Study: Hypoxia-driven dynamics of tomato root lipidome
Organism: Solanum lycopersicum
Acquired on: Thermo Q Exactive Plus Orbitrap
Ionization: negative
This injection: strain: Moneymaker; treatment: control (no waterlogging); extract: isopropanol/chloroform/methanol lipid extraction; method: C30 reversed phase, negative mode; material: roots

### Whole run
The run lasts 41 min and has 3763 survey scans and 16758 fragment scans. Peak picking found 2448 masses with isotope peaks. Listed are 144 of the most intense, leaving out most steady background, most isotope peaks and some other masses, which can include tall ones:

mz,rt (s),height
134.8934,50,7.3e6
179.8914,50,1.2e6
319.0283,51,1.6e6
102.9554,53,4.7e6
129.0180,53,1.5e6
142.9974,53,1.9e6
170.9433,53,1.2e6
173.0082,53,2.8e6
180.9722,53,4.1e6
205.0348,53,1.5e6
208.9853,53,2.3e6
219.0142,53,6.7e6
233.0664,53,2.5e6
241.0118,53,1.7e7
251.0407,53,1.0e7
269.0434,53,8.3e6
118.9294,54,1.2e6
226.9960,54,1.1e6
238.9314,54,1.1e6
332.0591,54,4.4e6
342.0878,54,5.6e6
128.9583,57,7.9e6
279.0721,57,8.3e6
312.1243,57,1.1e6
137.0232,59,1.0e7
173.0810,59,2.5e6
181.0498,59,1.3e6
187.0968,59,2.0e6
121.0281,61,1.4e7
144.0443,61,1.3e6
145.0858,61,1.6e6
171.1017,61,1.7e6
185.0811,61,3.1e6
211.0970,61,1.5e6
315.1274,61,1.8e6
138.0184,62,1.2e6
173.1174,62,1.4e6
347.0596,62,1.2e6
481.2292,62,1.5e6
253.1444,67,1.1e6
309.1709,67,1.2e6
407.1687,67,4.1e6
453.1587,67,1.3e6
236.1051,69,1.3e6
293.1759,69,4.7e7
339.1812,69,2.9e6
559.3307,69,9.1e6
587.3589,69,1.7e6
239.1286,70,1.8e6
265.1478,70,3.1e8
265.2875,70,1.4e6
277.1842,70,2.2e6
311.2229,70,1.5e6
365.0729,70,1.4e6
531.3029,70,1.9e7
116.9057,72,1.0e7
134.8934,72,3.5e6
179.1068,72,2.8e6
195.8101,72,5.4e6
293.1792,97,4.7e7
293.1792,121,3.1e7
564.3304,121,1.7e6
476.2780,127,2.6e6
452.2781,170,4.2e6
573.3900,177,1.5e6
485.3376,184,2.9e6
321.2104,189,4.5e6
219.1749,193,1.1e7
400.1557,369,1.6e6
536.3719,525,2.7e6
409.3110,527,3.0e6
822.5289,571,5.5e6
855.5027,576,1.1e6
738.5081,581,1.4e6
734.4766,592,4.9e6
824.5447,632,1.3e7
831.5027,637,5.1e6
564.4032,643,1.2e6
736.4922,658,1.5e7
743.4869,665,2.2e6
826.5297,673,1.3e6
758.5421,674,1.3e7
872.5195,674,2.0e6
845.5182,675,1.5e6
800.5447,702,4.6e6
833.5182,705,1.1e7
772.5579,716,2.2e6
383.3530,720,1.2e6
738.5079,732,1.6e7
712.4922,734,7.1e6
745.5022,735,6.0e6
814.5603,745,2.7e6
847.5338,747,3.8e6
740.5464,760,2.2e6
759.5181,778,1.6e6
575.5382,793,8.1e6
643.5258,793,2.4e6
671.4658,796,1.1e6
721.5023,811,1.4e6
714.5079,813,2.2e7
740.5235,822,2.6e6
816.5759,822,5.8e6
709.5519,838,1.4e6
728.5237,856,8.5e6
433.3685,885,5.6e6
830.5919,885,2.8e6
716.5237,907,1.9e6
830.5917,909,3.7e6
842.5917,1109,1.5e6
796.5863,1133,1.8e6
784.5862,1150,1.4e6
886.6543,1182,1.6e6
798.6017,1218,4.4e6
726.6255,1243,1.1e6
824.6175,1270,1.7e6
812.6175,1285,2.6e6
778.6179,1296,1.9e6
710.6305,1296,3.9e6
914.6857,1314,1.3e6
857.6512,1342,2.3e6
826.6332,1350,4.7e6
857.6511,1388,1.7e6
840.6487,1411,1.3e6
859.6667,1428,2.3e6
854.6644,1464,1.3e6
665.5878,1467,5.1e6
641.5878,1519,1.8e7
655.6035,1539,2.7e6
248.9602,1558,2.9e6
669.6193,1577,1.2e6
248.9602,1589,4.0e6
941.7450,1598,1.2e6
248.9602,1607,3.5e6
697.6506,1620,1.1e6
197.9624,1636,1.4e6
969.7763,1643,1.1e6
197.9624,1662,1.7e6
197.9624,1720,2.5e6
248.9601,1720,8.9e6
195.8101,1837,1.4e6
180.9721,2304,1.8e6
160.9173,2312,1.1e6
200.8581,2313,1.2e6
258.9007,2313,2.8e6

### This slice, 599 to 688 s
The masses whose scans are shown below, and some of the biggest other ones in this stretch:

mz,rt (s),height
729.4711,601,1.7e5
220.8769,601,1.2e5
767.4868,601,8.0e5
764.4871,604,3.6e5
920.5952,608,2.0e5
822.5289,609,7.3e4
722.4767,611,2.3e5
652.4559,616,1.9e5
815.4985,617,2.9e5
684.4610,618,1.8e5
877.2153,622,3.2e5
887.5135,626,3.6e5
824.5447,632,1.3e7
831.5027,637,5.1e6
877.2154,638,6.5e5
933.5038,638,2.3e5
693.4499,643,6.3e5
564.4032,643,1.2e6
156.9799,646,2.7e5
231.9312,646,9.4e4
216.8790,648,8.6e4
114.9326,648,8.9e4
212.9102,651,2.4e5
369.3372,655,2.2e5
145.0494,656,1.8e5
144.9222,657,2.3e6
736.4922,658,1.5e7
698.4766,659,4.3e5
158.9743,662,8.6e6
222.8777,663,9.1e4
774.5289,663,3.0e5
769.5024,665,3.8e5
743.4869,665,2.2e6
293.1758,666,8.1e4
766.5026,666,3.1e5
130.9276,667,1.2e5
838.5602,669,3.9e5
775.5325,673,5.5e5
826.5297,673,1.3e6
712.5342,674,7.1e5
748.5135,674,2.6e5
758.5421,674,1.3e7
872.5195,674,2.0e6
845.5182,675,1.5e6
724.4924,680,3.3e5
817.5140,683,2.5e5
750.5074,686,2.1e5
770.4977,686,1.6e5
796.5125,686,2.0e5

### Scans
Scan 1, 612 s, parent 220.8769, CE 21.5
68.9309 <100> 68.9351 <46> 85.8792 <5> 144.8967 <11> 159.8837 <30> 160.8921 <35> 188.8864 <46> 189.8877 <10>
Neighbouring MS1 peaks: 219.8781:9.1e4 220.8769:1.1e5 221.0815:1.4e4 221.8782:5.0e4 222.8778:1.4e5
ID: Likely inorganic or metal-containing ion. Confidence 0.80.

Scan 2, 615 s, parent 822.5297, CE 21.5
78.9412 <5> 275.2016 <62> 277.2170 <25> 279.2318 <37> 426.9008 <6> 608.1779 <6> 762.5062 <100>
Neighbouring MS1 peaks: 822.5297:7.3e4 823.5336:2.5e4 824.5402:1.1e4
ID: Level 3: PC 36:6 | C44H76NO8P | [M+HCOO]-.
Assigned peaks: m/z 275.2016 C18H27O2- | m/z 277.2170 C18H29O2- | m/z 279.2318 C18H31O2- | m/z 762.5062 C43H73NO8P- loss of C2H4O2

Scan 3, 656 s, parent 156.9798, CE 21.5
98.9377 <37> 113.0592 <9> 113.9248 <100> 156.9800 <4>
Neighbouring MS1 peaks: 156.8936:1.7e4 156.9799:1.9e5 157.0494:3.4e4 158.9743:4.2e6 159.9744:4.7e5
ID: Likely inorganic or metal-containing ion. Confidence 0.80.

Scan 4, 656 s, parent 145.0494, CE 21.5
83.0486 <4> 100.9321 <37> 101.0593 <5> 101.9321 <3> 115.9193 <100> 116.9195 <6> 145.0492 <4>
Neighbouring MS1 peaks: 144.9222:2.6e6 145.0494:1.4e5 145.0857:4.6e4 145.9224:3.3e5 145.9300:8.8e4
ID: Likely inorganic or metal-containing ion. Confidence 0.80. The spectrum may be mixed.

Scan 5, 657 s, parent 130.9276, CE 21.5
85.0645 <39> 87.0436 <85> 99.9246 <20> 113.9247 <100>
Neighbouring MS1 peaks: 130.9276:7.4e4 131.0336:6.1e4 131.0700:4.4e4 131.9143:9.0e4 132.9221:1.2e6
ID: Likely inorganic or metal-containing ion. This scan alone may not settle the call. Confidence 0.78. The spectrum may be mixed.

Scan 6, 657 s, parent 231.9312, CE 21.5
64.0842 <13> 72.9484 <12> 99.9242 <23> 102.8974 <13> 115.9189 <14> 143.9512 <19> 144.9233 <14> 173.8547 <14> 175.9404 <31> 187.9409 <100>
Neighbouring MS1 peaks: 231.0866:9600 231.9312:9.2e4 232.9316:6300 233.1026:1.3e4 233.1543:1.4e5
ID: Likely inorganic or metal-containing ion. Confidence 0.80.

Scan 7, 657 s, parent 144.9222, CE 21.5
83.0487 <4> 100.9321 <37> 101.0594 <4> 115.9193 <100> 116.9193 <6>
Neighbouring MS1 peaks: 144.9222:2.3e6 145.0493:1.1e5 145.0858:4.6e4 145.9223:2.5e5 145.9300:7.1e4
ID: Likely inorganic or metal-containing ion. Confidence 0.80.

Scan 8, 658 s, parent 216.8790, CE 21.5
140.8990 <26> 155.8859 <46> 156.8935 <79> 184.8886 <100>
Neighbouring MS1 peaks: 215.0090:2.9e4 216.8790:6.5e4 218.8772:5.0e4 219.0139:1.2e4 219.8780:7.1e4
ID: Likely inorganic or metal-containing ion. Confidence 0.80.

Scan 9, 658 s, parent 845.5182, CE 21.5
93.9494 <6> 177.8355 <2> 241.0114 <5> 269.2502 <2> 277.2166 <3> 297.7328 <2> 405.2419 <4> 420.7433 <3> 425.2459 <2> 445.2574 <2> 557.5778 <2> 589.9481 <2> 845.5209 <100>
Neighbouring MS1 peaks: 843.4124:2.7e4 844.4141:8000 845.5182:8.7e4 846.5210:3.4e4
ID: Best ion formula, uncertain: C44H78O13P-.

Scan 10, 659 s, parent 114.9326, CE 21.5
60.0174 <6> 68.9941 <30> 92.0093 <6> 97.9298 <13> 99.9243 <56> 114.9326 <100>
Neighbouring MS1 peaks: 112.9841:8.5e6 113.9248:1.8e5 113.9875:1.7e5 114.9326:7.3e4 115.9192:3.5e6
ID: Likely inorganic or metal-containing ion. This scan alone may not settle the call. Confidence 0.78.

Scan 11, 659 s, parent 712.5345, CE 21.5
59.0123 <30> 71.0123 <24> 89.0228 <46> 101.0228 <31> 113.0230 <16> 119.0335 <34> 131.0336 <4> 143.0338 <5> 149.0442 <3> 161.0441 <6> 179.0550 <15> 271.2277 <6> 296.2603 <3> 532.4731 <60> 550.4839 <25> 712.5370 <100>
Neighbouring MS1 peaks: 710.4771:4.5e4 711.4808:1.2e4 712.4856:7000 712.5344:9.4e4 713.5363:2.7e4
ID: Ion formula C40H74NO9-; adduct and structure open.

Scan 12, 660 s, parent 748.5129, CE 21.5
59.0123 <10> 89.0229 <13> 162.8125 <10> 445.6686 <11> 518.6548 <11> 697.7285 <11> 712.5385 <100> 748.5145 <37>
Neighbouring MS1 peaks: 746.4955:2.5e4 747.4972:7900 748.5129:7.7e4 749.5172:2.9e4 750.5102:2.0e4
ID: Elutes with scan 11, and the two masses fit one molecule, C40H75NO9, as [M-H]- there and [M+Cl]- here. That would make the ion C40H75ClNO9-.

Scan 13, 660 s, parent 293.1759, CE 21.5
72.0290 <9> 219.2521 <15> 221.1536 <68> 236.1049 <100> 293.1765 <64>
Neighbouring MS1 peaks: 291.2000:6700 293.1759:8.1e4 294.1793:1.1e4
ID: Likely formula C17H26O4 ([M-H]-, ion C17H25O4-). Confidence 0.71.
Assigned peaks: m/z 221.1536 C14H21O2- loss of C3H4O2 | m/z 236.1049 C13H16O4-• | m/z 293.1765 precursor

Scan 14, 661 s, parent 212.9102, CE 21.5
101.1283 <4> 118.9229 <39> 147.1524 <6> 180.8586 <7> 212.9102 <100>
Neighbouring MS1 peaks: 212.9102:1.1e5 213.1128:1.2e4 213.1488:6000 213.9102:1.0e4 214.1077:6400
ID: Likely inorganic or metal-containing ion. Confidence 0.80.

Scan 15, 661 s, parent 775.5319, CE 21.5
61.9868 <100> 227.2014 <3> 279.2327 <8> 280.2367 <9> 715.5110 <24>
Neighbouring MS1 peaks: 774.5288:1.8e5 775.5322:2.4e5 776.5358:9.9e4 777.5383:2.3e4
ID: Elutes with scan 11, and the two masses fit one molecule, C40H75NO9, as [M-H]- there and [M+NO3]- here. Going by this scan only: Best ion formula, uncertain: C41H77NO10P-. What was isolated is the M+1 isotope of that ion.

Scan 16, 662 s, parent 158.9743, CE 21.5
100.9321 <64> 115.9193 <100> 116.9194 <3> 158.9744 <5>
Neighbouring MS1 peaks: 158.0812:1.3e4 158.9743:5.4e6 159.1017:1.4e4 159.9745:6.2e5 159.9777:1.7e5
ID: Likely inorganic or metal-containing ion. Confidence 0.80.

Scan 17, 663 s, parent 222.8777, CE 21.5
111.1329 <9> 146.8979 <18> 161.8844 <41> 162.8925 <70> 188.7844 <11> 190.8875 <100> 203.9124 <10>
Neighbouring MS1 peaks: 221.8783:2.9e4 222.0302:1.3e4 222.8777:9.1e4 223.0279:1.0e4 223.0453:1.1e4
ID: Likely inorganic or metal-containing ion. Confidence 0.80.

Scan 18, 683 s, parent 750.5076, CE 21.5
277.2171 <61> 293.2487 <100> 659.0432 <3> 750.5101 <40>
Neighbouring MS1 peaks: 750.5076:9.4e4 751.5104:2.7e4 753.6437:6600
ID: Best ion formula, uncertain: C42H73NO8P-.
Assigned peaks: m/z 277.2171 C18H29O2- | m/z 293.2487 C19H33O2- | m/z 750.5101 precursor

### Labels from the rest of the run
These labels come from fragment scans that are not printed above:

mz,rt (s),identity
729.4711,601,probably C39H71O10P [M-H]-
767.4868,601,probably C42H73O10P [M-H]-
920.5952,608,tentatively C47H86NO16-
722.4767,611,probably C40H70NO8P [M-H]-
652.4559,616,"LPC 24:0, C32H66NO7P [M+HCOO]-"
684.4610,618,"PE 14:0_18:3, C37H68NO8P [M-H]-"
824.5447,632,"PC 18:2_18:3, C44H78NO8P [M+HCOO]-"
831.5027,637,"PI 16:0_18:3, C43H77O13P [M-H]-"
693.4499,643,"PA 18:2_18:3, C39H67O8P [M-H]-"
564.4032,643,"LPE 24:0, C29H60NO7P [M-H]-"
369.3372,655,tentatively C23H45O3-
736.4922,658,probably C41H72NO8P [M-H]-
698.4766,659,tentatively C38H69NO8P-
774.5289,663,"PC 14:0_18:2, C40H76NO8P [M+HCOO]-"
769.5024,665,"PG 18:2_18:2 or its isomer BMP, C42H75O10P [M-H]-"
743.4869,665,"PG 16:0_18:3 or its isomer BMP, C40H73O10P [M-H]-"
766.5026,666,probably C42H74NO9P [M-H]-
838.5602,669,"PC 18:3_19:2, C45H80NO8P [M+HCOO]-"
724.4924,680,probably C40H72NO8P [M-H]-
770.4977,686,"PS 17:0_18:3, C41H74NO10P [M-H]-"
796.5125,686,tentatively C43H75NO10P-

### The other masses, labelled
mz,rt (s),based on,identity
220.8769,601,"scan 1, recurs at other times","probably an inorganic or metal-containing ion (perhaps background, or a peak's tail)"
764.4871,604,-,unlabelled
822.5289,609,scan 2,"PC 36:6, C44H76NO8P [M+HCOO]-"
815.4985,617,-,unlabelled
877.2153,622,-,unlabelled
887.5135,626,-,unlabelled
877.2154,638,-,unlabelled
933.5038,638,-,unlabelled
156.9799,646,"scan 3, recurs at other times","probably an inorganic or metal-containing ion (perhaps background, or a peak's tail)"
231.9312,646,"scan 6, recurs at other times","probably an inorganic or metal-containing ion (perhaps background, or a peak's tail)"
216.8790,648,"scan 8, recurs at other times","probably an inorganic or metal-containing ion (perhaps background, or a peak's tail)"
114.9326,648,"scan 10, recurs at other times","probably an inorganic or metal-containing ion (perhaps background, or a peak's tail)"
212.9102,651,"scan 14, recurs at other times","probably an inorganic or metal-containing ion (perhaps background, or a peak's tail)"
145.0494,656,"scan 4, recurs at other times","probably an inorganic or metal-containing ion (perhaps background, or a peak's tail)"
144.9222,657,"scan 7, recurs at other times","probably an inorganic or metal-containing ion (perhaps background, or a peak's tail)"
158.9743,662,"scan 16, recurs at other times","probably an inorganic or metal-containing ion (perhaps background, or a peak's tail)"
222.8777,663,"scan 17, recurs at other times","probably an inorganic or metal-containing ion (perhaps background, or a peak's tail)"
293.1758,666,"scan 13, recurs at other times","probably C17H26O4 [M-H]- (perhaps background, or a peak's tail)"
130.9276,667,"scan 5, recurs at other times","probably an inorganic or metal-containing ion (perhaps background, or a peak's tail)"
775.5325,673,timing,probably [M+NO3]- of the molecule that gives 712.5342 (C40H75NO9)
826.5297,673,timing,probably [M+CF3COO]- of the molecule that gives 712.5342 (C40H75NO9)
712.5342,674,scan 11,"probably C40H74NO9-, which with 758.5421, 748.5135, 775.5325 and 826.5297 fits [M-H]- of C40H75NO9"
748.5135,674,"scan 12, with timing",probably [M+Cl]- of the molecule that gives 712.5342 (C40H75NO9)
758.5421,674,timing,probably [M+HCOO]- of the molecule that gives 712.5342 (C40H75NO9)
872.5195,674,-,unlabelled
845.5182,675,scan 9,tentatively C44H78O13P-
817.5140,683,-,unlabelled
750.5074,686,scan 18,tentatively C42H73NO8P-

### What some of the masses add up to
- At 674 s, 5 masses probably come from one molecule, C40H75NO9: 712.5342 [M-H]-, 758.5421 [M+HCOO]-, 748.5135 [M+Cl]-, 775.5325 [M+NO3]- and 826.5297 [M+CF3COO]-.